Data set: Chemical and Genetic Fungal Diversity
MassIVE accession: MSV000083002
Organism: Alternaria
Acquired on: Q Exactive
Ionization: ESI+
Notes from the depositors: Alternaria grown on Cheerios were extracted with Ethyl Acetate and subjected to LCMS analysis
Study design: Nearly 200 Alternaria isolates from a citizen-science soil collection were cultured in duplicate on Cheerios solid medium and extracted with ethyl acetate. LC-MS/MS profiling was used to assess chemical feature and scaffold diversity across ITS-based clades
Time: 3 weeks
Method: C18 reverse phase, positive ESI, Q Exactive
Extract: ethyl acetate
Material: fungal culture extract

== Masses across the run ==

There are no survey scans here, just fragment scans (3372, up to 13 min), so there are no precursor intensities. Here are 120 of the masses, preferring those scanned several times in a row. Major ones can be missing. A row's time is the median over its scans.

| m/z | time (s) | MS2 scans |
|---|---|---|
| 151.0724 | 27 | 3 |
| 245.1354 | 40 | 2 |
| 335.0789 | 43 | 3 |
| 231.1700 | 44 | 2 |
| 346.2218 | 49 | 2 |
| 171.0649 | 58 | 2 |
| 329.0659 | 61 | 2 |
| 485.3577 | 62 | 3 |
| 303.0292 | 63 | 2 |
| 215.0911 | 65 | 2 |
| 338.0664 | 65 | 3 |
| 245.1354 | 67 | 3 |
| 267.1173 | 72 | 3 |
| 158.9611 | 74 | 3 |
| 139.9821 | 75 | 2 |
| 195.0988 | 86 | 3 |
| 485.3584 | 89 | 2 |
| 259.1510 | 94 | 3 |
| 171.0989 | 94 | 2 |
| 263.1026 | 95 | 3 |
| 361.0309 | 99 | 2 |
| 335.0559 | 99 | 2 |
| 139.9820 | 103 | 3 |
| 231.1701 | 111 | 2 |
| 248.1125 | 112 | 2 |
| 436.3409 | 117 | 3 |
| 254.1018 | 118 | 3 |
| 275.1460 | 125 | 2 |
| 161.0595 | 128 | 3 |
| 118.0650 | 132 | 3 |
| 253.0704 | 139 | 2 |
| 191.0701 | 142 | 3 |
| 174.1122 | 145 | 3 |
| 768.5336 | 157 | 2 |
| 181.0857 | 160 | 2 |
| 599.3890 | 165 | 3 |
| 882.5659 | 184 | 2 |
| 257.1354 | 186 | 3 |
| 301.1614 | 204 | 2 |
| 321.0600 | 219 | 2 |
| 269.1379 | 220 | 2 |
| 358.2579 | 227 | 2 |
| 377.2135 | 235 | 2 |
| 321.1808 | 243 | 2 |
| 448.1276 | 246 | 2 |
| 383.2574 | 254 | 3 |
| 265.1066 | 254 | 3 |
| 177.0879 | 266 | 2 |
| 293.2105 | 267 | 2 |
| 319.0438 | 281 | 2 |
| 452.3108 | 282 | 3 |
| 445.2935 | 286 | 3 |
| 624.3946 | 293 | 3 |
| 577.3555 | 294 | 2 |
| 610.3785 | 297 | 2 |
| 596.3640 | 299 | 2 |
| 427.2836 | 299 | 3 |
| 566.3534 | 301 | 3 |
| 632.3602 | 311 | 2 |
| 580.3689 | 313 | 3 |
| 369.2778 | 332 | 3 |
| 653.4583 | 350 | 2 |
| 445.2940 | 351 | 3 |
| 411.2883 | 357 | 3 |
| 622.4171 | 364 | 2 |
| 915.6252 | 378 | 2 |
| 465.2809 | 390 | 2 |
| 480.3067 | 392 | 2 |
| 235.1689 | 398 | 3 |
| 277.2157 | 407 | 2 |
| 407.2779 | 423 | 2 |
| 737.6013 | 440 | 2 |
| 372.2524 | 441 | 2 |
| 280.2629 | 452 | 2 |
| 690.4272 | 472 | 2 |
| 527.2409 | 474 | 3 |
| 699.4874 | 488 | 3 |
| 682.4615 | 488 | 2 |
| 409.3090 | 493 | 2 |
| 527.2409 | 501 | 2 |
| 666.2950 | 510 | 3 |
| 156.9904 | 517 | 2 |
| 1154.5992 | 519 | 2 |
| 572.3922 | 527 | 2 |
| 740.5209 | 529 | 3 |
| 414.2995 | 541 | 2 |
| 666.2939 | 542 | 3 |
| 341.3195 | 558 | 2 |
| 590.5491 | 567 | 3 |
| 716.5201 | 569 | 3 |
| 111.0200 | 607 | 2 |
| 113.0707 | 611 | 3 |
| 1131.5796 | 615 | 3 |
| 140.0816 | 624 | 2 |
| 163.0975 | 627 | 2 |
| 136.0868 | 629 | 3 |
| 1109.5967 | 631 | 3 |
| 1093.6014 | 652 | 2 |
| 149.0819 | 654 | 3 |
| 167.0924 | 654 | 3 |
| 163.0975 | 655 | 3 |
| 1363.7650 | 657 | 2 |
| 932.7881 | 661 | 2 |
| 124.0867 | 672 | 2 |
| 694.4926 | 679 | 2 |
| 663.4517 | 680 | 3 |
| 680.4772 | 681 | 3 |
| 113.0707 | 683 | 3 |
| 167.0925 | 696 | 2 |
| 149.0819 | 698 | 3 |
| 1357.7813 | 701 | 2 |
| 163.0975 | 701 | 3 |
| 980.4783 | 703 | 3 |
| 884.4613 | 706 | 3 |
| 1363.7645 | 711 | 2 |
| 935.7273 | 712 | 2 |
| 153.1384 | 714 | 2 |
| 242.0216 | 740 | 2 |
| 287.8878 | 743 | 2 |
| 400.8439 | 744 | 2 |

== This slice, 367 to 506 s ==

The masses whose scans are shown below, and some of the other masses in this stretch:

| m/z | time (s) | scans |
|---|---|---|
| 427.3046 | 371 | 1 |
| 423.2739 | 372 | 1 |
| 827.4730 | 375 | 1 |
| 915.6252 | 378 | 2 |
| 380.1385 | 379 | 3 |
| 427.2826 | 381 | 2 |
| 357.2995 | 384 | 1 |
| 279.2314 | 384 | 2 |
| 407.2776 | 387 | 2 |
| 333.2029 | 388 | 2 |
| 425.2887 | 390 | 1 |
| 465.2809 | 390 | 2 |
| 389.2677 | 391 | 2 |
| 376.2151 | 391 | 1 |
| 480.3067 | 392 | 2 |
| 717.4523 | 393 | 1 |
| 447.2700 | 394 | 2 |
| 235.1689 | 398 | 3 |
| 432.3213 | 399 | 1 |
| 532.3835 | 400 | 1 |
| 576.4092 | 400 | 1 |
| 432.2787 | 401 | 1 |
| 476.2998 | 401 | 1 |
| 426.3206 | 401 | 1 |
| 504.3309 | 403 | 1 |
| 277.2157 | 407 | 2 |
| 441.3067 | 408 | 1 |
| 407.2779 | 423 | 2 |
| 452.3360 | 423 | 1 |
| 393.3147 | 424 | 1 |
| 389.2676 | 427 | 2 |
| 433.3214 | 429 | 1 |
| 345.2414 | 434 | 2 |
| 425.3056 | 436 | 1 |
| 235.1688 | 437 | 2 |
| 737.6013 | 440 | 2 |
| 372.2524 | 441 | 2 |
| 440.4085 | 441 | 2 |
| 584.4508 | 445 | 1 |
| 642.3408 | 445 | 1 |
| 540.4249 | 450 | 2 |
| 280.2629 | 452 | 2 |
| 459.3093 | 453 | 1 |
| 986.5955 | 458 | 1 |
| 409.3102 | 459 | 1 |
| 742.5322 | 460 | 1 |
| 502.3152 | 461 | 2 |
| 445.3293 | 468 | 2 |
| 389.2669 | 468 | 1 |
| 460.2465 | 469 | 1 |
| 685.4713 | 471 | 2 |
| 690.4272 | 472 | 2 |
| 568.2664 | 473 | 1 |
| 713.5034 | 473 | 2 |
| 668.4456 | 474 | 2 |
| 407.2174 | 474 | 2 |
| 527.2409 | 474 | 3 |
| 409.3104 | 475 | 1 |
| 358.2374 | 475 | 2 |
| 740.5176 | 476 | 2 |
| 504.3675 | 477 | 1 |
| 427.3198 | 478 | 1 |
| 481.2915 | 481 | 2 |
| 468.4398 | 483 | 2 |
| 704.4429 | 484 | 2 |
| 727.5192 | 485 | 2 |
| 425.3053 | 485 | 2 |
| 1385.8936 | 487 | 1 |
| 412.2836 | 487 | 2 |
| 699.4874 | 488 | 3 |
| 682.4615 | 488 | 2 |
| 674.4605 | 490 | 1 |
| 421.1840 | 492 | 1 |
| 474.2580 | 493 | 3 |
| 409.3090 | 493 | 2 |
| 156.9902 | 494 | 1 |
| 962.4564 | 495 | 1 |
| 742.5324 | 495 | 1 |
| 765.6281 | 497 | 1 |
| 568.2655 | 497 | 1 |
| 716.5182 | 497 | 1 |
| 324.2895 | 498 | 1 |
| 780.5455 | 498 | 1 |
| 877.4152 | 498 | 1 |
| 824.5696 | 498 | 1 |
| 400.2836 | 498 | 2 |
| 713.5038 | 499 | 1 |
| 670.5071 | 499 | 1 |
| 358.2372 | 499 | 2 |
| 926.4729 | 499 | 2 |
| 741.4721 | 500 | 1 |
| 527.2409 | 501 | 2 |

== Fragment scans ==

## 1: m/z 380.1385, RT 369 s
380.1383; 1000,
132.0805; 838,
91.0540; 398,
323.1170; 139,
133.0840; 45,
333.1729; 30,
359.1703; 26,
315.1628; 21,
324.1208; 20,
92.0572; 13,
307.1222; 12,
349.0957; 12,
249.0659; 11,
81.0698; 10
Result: [M+H]+ of C24H17N3O2, probably Benzomalvin B, CN1C(=O)c2ccccc2-n2c(nc3ccccc3c2=O)C1=Cc1ccccc1. (p = 0.72). Class: Pyrimidodiazepines.
Ranked candidates for C24H17N3O2 [M+H]+: Benzomalvin B, CN1C(=O)c2ccccc2-n2c(nc3ccccc3c2=O)C1=Cc1ccccc1, p=0.72 | none of these, p=0.28
Peak formulas, by exact mass: 91.0540 C7H7+ benzyl/tropylium | 132.0805 C9H10N+ | 323.1170 C22H15N2O+ | 380.1383 C24H18N3O2+ (precursor)

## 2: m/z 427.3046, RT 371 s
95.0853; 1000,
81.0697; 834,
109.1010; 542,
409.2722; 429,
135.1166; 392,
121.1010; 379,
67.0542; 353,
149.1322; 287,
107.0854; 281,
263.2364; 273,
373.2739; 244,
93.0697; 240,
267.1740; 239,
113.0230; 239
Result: Ion C24H43O6+, likely [M+H]+ of C24H42O6; structure open. A better scan would help confirm this. (p = 0.75).
Peak formulas, by exact mass: 67.0542 C5H7+ | 81.0697 C6H9+ | 93.0697 C7H9+ | 95.0853 C7H11+ | 107.0854 C8H11+ | 109.1010 C8H13+ | 113.0230 C5H5O3+ | 121.1010 C9H13+ | 135.1166 C10H15+ | 149.1322 C11H17+ | 263.2364 C18H31O+ | 373.2739 C24H37O3+

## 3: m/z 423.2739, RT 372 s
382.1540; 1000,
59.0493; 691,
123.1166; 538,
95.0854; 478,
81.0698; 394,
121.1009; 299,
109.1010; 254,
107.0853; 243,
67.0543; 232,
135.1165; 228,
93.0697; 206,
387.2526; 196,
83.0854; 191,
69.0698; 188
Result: Tentative composition C24H39O6+. The call may need more than this one scan. (p = 0.65).
Peak formulas, by exact mass: 59.0493 C3H7O+ | 67.0543 C5H7+ | 69.0698 C5H9+ | 81.0698 C6H9+ | 83.0854 C6H11+ | 93.0697 C7H9+ | 95.0854 C7H11+ | 107.0853 C8H11+ | 109.1010 C8H13+ | 121.1009 C9H13+ | 123.1166 C9H15+ | 135.1165 C10H15+ | 387.2526 C24H35O4+

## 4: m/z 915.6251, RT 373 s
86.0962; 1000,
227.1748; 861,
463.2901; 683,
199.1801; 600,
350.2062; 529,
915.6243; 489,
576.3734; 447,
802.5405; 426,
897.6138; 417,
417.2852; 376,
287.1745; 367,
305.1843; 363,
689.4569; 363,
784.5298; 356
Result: Tentative composition C48H83N8O9+. A better scan would help confirm this. (p = 0.75).
Peak formulas, by exact mass: 86.0962 C5H12N+ | 199.1801 C11H23N2O+ | 227.1748 C12H23N2O2+ | 287.1745 C17H23N2O2+ | 350.2062 C18H28N3O4+ | 576.3734 C30H50N5O6+ | 784.5298 C42H70N7O7+ | 802.5405 C42H72N7O8+ | 897.6138 C48H81N8O8+ | 915.6243 C48H83N8O9+ (precursor)

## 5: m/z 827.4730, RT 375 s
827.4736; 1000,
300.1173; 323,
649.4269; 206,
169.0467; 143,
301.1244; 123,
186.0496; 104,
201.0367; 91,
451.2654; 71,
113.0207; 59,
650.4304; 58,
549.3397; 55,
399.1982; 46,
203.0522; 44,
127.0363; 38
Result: Ion C41H72NaO15+, likely [M+Na]+ of C41H72O15; structure open. (p = 0.84). Class: Prenol lipids.
Ranked candidates for C41H72O15 [M+Na]+: CCC(C)CC(C)C=C(C)C(OC1OC(CO)C(O)C(O)C1O)C(C)C=C(C)C(O)C(C)C=C(C)C(O)C(C)C=C(C)C(=O)OC(C(O)CO)C(O)C(O)CO, p=0.04 | CCC(C)CC(C)C=C(C)C(OC1OC(CO)C(O)C(O)C1O)C(C)C=C(C)C(O)C(C)C=C(C)C(O)C(C)C=C(C)C(=O)OC(CO)C(O)C(O)C(O)CO, p=0.04 | CCC(C)CC(C)C=C(C)C(OC1OC(CO)C(O)C(O)C1O)C(C)C=C(C)C(O)C(C)C=C(C)C(O)C(C)C=C(C)C(=O)OCC(O)C(O)C(O)C(O)CO, p=0.04 | none of these, p=0.88
Peak formulas, by exact mass: 113.0207 C3H6NaO3+ | 127.0363 C4H8NaO3+ | 169.0467 C6H10NaO4+ | 201.0367 C6H10NaO6+ | 203.0522 C6H12NaO6+ | 301.1244 C12H22NaO7+ | 399.1982 C18H32NaO8+ | 451.2654 C23H40NaO7+ | 649.4269 C35H62NaO9+ | 827.4736 C41H72NaO15+ (precursor)

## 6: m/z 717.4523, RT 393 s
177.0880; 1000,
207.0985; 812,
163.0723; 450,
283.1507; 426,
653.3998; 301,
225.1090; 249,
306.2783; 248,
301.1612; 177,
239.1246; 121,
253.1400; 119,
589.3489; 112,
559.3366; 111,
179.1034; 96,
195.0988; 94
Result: No formula scored well. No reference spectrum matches.

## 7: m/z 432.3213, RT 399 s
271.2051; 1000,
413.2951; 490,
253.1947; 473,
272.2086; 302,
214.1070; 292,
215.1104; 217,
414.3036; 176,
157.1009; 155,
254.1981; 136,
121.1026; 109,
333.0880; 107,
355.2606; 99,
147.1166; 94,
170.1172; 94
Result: By mass alone: 170.1172 C9H16NO2+, 157.1009 C12H13+, 147.1166 C11H15+. No formula scored well. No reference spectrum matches.

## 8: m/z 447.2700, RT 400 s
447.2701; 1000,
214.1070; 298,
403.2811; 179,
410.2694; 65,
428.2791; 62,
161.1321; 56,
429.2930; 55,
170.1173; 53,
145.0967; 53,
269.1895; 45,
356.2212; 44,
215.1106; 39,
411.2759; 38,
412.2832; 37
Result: Tentative composition C24H40NaO6+. A better scan would help confirm this.

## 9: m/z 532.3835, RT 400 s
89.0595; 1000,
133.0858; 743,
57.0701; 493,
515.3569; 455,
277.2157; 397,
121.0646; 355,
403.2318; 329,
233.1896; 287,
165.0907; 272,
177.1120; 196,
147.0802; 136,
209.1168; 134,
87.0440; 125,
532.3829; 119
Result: [M+NH4]+ of C28H50O8, probably CC(C)(C)CC(C)(C)c1ccc(OCCOCCOCCOCCOCCOCCOCCO)cc1. (p = 0.74). Class: Benzene and substituted derivatives.
Ranked candidates for C28H50O8 [M+NH4]+: CC(C)(C)CC(C)(C)c1ccc(OCCOCCOCCOCCOCCOCCOCCO)cc1, p=0.74 | none of these, p=0.26
Peak formulas, by exact mass: 57.0701 C4H9+ | 87.0440 C4H7O2+ | 121.0646 C8H9O+ | 147.0802 C10H11O+ | 165.0907 C10H13O2+ | 209.1168 C12H17O3+ | 233.1896 C16H25O+ | 277.2157 C18H29O2+ | 403.2318 C20H35O8+ | 515.3569 C28H51O8+ | 532.3829 C28H54NO8+ (precursor)

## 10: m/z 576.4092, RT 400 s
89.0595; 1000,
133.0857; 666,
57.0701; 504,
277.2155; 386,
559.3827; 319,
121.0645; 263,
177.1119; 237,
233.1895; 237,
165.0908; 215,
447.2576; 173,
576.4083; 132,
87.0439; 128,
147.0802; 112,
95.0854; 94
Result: [M+NH4]+ of C30H54O9; best candidate, uncertain: Anapoe-X-114, CC(C)(C)CC(C)(C)c1ccc(OCCOCCOCCOCCOCCOCCOCCOCCO)cc1. (p = 0.53).
Ranked candidates for C30H54O9 [M+NH4]+: Anapoe-X-114, CC(C)(C)CC(C)(C)c1ccc(OCCOCCOCCOCCOCCOCCOCCOCCO)cc1, p=0.53 | CCCCCCCCc1ccc(OCCOCCOCCOCCOCCOCCOCCOCCO)cc1, p=0.11 | none of these, p=0.36
Peak formulas, by exact mass: 57.0701 C4H9+ | 87.0439 C4H7O2+ | 89.0595 C4H9O2+ | 95.0854 C7H11+ | 121.0645 C8H9O+ | 133.0857 C6H13O3+ | 147.0802 C10H11O+ | 165.0908 C10H13O2+ | 177.1119 C8H17O4+ | 233.1895 C16H25O+ | 277.2155 C18H29O2+ | 447.2576 C22H39O9+ | 559.3827 C30H55O9+ | 576.4083 C30H58NO9+ (precursor)

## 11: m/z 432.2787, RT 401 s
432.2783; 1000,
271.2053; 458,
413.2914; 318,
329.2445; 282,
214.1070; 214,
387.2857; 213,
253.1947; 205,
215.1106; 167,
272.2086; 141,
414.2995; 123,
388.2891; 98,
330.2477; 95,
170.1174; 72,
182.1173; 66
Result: By mass alone: 170.1174 C9H16NO2+. No formula scored well. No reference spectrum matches.

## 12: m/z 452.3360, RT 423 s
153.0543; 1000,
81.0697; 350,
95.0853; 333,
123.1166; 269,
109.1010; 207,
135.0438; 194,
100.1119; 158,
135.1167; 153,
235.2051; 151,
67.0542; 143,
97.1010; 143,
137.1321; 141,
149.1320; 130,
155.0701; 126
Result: Ion C26H46NO5+, likely [M+NH4]+ of C26H42O5; structure open. (p = 0.78).
Peak formulas, by exact mass: 67.0542 C5H7+ | 81.0697 C6H9+ | 95.0853 C7H11+ | 97.1010 C7H13+ | 109.1010 C8H13+ | 123.1166 C9H15+ | 135.0438 C8H7O2+ | 135.1167 C10H15+ | 137.1321 C10H17+ | 149.1320 C11H17+ | 153.0543 C8H9O3+ | 155.0701 C8H11O3+ | 235.2051 C16H27O+

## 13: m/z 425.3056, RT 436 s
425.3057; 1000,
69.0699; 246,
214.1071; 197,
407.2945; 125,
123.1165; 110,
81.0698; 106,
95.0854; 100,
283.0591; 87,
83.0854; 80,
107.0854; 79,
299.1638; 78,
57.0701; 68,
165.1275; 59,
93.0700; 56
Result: Composition C28H41O3+; not identified further. A better scan would help confirm this. (p = 0.91).
Peak formulas, by exact mass: 57.0701 C4H9+ | 69.0699 C5H9+ | 81.0698 C6H9+ | 83.0854 C6H11+ | 93.0700 C7H9+ | 95.0854 C7H11+ | 107.0854 C8H11+ | 123.1165 C9H15+ | 165.1275 C11H17O+ | 299.1638 C19H23O3+ | 407.2945 C28H39O2+ | 425.3057 C28H41O3+ (precursor)

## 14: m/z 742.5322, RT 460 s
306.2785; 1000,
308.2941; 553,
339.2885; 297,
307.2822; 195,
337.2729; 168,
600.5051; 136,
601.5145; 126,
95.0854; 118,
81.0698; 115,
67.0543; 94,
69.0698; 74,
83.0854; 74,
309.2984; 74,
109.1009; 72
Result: Tentatively LNAPE 18:1/N-18:2, CCCCCC=CCC=CCCCCCCCC(=O)NCCOP(=O)(O)OCC(O)COC(=O)CCCCCCCC=CCCCCCCCC or a related isomer (C41H76NO8P, [M+H]+). (p = 0.56). Class: Glycerophospholipids.
Peak formulas, by exact mass: 67.0543 C5H7+ | 69.0698 C5H9+ | 81.0698 C6H9+ | 83.0854 C6H11+ | 95.0854 C7H11+ | 109.1009 C8H13+ | 306.2785 C20H36NO+ | 308.2941 C20H38NO+ | 337.2729 C21H37O3+ | 339.2885 C21H39O3+

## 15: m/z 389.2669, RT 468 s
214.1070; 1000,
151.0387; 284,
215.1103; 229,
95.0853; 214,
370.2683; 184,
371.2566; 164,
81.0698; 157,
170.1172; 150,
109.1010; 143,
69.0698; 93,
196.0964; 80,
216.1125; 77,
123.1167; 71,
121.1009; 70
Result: Tentative composition C24H37O4+. This ion alone may not settle the call.

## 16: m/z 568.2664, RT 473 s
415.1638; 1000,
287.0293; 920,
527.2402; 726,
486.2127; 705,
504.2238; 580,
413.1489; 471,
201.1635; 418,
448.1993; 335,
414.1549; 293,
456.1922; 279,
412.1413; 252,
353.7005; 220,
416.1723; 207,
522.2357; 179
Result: No formula scored well. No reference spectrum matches.

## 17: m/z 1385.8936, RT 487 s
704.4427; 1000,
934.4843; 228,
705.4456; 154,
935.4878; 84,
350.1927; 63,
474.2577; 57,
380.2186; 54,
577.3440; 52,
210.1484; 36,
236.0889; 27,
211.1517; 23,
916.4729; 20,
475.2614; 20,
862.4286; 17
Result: Composition C72H126N6NaO18+; not identified further. This ion alone may not settle the call. Much of the strong signal is not assigned to this ion.

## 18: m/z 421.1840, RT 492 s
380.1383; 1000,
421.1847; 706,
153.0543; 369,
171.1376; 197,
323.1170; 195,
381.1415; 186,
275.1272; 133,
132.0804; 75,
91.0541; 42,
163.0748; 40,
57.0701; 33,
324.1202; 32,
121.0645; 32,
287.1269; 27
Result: Ion C22H29O8+, likely [M+H]+ of C22H28O8; structure open.

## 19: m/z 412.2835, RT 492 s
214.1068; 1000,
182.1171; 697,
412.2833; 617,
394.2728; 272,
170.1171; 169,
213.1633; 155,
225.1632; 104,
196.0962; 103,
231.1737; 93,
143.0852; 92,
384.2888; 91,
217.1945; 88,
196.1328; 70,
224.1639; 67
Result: Composition C26H38NO3+; not identified further. (p = 0.99). Class: Prenol lipids.
Peak formulas, by exact mass: 143.0852 C11H11+ | 170.1171 C9H16NO2+ | 182.1171 C10H16NO2+ | 196.0962 C10H14NO3+ | 196.1328 C11H18NO2+ | 213.1633 C16H21+ | 217.1945 C16H25+ | 224.1639 C13H22NO2+ | 225.1632 C17H21+ | 231.1737 C16H23O+ | 384.2888 C25H38NO2+ | 394.2728 C26H36NO2+ | 412.2833 C26H38NO3+ (precursor)

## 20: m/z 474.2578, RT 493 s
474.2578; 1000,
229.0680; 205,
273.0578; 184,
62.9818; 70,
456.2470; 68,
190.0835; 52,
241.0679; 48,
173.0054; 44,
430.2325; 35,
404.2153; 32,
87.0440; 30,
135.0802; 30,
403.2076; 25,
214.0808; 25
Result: Tentative composition C21H42NNaO7P+. The call may need more than this one scan.

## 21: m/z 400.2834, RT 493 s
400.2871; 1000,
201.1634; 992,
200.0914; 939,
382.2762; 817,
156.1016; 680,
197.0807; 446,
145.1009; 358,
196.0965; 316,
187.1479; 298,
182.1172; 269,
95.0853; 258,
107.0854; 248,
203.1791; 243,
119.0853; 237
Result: By mass alone: 156.1016 C8H14NO2+, 145.1009 C11H13+, 119.0853 C9H11+, 107.0854 C8H11+, 95.0853 C7H11+. No formula scored well. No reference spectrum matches.

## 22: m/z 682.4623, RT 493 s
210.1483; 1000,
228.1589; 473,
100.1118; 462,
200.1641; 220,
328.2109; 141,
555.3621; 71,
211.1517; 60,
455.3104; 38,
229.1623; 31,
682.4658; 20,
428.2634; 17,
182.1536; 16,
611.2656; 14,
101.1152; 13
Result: [M+H]+ of Enniatin A (C36H63N3O9); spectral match. CCC(C)C1C(=O)OC(C(C)C)C(=O)N(C)C(C(C)CC)C(=O)OC(C(C)C)C(=O)N(C)C(C(C)CC)C(=O)OC(C(C)C)C(=O)N1C A positional isomer or stereoisomer could give the same spectrum. Compound class: Organic acids and derivatives / Peptidomimetics.
Peak formulas, by exact mass: 100.1118 C6H14N+ | 182.1536 C11H20NO+ | 200.1641 C11H22NO2+ | 210.1483 C12H20NO2+ | 228.1589 C12H22NO3+ | 328.2109 C17H30NO5+ | 428.2634 C22H38NO7+ | 455.3104 C24H43N2O6+ | 555.3621 C29H51N2O8+ | 682.4658 C36H64N3O9+ (precursor)

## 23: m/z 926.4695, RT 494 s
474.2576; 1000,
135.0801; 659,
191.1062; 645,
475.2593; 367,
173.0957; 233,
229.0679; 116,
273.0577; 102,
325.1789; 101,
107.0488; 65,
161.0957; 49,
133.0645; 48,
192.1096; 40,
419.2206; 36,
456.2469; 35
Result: By mass alone: 135.0801 C9H11O+, 107.0488 C7H7O+. No formula scored well. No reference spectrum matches.

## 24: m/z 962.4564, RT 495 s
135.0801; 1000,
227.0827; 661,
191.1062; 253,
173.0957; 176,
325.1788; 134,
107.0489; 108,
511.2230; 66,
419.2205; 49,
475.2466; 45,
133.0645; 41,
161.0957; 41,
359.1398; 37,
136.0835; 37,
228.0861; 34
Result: By mass alone: 135.0801 C9H11O+, 107.0489 C7H7O+. No formula scored well. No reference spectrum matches.

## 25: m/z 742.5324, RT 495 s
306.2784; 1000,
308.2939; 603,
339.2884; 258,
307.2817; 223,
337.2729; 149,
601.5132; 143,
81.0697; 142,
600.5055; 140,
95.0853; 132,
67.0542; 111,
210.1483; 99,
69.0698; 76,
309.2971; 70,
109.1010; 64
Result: Tentatively LNAPE 18:1/N-18:2, CCCCCC=CCC=CCCCCCCCC(=O)NCCOP(=O)(O)OCC(O)COC(=O)CCCCCCCC=CCCCCCCCC or a related isomer (C41H76NO8P, [M+H]+). (p = 0.55). Class: Glycerophospholipids.
Peak formulas, by exact mass: 67.0542 C5H7+ | 69.0698 C5H9+ | 81.0697 C6H9+ | 95.0853 C7H11+ | 109.1010 C8H13+ | 210.1483 C12H20NO2+ | 306.2784 C20H36NO+ | 308.2939 C20H38NO+ | 337.2729 C21H37O3+ | 339.2884 C21H39O3+

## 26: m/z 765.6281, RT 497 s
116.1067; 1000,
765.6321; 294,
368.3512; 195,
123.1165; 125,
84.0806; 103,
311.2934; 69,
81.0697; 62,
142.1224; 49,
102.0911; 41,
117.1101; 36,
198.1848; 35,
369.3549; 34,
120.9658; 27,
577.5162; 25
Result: By mass alone: 123.1165 C9H15+, 116.1067 C6H14NO+, 84.0806 C5H10N+, 81.0697 C6H9+. No formula scored well. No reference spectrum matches.

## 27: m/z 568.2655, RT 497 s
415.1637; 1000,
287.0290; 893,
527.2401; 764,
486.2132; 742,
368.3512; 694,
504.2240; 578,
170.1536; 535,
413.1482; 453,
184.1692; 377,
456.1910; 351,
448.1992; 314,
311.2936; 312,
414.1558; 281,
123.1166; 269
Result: By mass alone: 170.1536 C10H20NO+, 123.1166 C9H15+. No formula scored well. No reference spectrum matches.

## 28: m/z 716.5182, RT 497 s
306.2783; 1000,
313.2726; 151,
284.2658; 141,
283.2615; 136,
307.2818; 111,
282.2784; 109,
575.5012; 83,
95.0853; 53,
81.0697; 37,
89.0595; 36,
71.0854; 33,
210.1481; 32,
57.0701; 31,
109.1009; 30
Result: Probably PE 34:2, C39H74NO8P, as [M+H]+. (p = 0.90).
Peak formulas, by exact mass: 95.0853 C7H11+ | 282.2784 C18H36NO+ | 306.2783 C20H36NO+ | 313.2726 C19H37O3+ | 575.5012 C37H67O4+

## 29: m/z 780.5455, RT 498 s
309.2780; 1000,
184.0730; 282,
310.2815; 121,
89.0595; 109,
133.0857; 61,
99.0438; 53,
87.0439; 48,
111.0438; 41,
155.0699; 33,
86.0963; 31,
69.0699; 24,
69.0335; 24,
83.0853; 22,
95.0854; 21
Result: Ion C40H78NO13+, likely [M+NH4]+ of C40H74O13; structure open. A better scan would help confirm this. (p = 0.76).
Peak formulas, by exact mass: 87.0439 C4H7O2+ | 89.0595 C4H9O2+ | 99.0438 C5H7O2+ | 111.0438 C6H7O2+ | 133.0857 C6H13O3+ | 309.2780 C20H37O2+

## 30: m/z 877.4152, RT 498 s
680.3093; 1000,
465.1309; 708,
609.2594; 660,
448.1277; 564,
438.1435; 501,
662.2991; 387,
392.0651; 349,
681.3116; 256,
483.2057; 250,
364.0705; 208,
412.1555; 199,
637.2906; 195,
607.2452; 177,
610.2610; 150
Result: No formula scored well. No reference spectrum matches.

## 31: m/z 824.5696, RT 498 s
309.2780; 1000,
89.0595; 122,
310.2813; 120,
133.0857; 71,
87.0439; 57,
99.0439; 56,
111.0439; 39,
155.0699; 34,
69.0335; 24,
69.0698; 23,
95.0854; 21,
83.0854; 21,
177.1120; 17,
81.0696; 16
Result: Tentative composition C42H82NO14+. (p = 0.60).
Peak formulas, by exact mass: 87.0439 C4H7O2+ | 89.0595 C4H9O2+ | 99.0439 C5H7O2+ | 133.0857 C6H13O3+ | 309.2780 C20H37O2+

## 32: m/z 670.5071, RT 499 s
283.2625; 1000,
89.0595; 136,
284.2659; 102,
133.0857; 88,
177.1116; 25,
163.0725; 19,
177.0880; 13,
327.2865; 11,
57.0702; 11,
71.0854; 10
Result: Likely CCCCCCCCCCCCCCCC(=O)OCCOCCOCCOCCOCCOCCOCCOCCOCCO or a close isomer (C34H68O11, [M+NH4]+). (p = 0.71). Class: Fatty Acyls.
Peak formulas, by exact mass: 89.0595 C4H9O2+ | 133.0857 C6H13O3+ | 283.2625 C18H35O2+

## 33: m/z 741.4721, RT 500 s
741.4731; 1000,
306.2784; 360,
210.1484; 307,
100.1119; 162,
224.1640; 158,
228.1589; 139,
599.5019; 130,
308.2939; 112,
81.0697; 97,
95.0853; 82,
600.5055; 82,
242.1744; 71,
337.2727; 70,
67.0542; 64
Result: Tentative composition C38H70NaO12+. This ion alone may not settle the call. Much of the strong signal is not assigned to this ion.

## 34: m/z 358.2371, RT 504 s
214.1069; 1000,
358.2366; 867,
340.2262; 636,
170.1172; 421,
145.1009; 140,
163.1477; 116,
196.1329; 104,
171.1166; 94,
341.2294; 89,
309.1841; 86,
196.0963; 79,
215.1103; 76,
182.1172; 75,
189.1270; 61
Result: Precursor loses H2O to 340.2262. By mass alone: 171.1166 C13H15+, 170.1172 C9H16NO2+, 163.1477 C12H19+, 145.1009 C11H13+. No formula scored well. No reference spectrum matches.

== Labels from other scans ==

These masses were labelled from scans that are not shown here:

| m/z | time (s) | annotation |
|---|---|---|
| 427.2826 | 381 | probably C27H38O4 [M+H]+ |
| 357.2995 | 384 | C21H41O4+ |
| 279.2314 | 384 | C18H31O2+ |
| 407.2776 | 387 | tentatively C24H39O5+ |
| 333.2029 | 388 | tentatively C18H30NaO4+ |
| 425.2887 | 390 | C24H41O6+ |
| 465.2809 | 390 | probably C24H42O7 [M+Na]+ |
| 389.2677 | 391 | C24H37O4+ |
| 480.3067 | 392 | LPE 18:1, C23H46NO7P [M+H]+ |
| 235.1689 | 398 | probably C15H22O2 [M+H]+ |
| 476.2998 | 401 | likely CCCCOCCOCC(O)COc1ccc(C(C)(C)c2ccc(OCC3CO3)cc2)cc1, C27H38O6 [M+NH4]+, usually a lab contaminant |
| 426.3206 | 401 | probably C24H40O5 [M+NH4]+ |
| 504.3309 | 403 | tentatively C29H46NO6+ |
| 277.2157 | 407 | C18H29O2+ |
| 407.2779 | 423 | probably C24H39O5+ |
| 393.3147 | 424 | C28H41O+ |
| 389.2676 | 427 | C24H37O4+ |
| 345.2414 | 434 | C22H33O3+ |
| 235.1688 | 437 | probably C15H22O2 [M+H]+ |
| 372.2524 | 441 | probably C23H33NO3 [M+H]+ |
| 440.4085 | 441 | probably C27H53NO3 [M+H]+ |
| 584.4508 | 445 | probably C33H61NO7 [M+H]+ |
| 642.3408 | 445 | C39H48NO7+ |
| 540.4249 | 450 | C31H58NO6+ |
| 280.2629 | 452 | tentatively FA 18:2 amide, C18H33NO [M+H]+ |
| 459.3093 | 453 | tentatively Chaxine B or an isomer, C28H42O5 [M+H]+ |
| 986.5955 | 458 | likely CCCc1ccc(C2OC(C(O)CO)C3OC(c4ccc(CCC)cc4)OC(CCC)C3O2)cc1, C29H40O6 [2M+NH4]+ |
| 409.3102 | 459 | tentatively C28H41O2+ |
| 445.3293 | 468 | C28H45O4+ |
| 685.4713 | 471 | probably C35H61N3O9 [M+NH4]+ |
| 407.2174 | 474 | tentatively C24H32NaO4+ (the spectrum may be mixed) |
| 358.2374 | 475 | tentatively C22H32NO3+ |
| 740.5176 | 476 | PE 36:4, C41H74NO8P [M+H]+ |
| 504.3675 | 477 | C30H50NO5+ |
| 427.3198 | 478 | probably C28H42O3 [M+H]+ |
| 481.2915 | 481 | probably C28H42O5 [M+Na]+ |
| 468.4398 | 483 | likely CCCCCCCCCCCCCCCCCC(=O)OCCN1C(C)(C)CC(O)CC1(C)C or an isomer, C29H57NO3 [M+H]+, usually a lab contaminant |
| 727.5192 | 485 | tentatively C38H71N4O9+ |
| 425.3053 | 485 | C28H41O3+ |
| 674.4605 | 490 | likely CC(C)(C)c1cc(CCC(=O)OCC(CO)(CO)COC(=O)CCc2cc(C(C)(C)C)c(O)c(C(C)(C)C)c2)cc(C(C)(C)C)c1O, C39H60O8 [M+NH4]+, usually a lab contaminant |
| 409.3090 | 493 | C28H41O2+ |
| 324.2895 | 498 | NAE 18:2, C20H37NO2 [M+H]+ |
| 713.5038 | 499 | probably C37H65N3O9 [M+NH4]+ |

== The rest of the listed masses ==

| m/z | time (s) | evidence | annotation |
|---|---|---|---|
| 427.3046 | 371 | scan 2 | probably C24H42O6 [M+H]+ |
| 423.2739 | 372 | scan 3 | tentatively C24H39O6+ |
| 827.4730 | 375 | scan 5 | probably C41H72O15 [M+Na]+ |
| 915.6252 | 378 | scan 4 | tentatively C48H83N8O9+ |
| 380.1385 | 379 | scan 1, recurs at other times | likely Benzomalvin B, C24H17N3O2 [M+H]+ (perhaps background, or a peak's tail) |
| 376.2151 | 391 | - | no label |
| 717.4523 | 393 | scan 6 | no label |
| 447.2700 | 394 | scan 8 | tentatively C24H40NaO6+ |
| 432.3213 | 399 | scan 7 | no label |
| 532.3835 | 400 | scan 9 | likely CC(C)(C)CC(C)(C)c1ccc(OCCOCCOCCOCCOCCOCCOCCO)cc1, C28H50O8 [M+NH4]+, usually a lab contaminant |
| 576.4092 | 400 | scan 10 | tentatively Anapoe-X-114, C30H54O9 [M+NH4]+, usually a lab contaminant |
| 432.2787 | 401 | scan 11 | no label |
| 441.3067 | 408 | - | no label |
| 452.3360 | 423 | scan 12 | probably C26H42O5 [M+NH4]+ |
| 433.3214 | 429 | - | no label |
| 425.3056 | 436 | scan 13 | probably C28H41O3+ |
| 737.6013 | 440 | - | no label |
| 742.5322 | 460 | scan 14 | tentatively LNAPE 18:1/N-18:2 or an isomer, C41H76NO8P [M+H]+ |
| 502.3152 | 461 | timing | probably [M+NH4]+ of the molecule that gives 986.5955 (C29H40O6) |
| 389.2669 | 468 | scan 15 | tentatively C24H37O4+ |
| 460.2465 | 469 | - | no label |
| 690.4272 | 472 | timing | probably [M+Na]+ of the molecule that gives 685.4713 (C35H61N3O9) |
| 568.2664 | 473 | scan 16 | no label |
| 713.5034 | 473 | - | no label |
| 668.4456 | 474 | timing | probably [M+H]+ of the molecule that gives 685.4713 (C35H61N3O9) |
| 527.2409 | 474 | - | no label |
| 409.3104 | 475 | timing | probably [M+H-H2O]+ of the molecule that gives 427.3198 (C28H42O3) |
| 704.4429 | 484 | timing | probably [M+Na]+ of the molecule that gives 682.4615 (putatively Enniatin A or an isomer) |
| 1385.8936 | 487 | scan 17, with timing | probably [2M+Na]+ of the molecule that gives 682.4615 (putatively Enniatin A or an isomer) |
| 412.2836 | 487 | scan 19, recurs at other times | C26H38NO3+ (perhaps background, or a peak's tail) |
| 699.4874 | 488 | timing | probably [M+NH4]+ of the molecule that gives 682.4615 (putatively Enniatin A or an isomer) |
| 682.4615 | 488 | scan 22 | putatively Enniatin A or an isomer, C36H63N3O9 [M+H]+ |
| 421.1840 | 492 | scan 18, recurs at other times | probably C22H28O8 [M+H]+ (perhaps background, or a peak's tail) |
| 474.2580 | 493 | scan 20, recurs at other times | tentatively C21H42NNaO7P+ (perhaps background, or a peak's tail) |
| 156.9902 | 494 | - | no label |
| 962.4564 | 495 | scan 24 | no label |
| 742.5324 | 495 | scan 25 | tentatively LNAPE 18:1/N-18:2 or an isomer, C41H76NO8P [M+H]+ |
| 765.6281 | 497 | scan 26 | no label |
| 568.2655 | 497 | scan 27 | no label |
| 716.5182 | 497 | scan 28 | likely PE 34:2, C39H74NO8P [M+H]+ |
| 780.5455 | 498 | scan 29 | probably C40H74O13 [M+NH4]+ |
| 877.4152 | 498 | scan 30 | no label |
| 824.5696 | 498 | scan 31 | tentatively C42H82NO14+ |
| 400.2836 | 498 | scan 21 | no label |
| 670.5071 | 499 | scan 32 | likely CCCCCCCCCCCCCCCC(=O)OCCOCCOCCOCCOCCOCCOCCOCCOCCO or an isomer, C34H68O11 [M+NH4]+, usually a lab contaminant |
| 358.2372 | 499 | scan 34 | no label |
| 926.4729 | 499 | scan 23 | no label |
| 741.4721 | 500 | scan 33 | tentatively C38H70NaO12+ (the spectrum may be mixed) |
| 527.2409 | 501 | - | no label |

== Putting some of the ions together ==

- At 458 s, 2 masses probably come from one molecule, likely CCCc1ccc(C2OC(C(O)CO)C3OC(c4ccc(CCC)cc4)OC(CCC)C3O2)cc1 (C29H40O6): 986.5955 [2M+NH4]+ and 502.3152 [M+NH4]+.
- At 471 s, 3 masses probably come from one molecule, C35H61N3O9: 685.4713 [M+NH4]+, 668.4456 [M+H]+ and 690.4272 [M+Na]+.
- At 478 s, 2 masses probably come from one molecule, C28H42O3: 427.3198 [M+H]+ and 409.3104 [M+H-H2O]+.
- At 488 s, 4 masses probably come from one molecule, putatively Enniatin A or an isomer (C36H63N3O9): 682.4615 [M+H]+, 704.4429 [M+Na]+, 699.4874 [M+NH4]+ and 1385.8936 [2M+Na]+.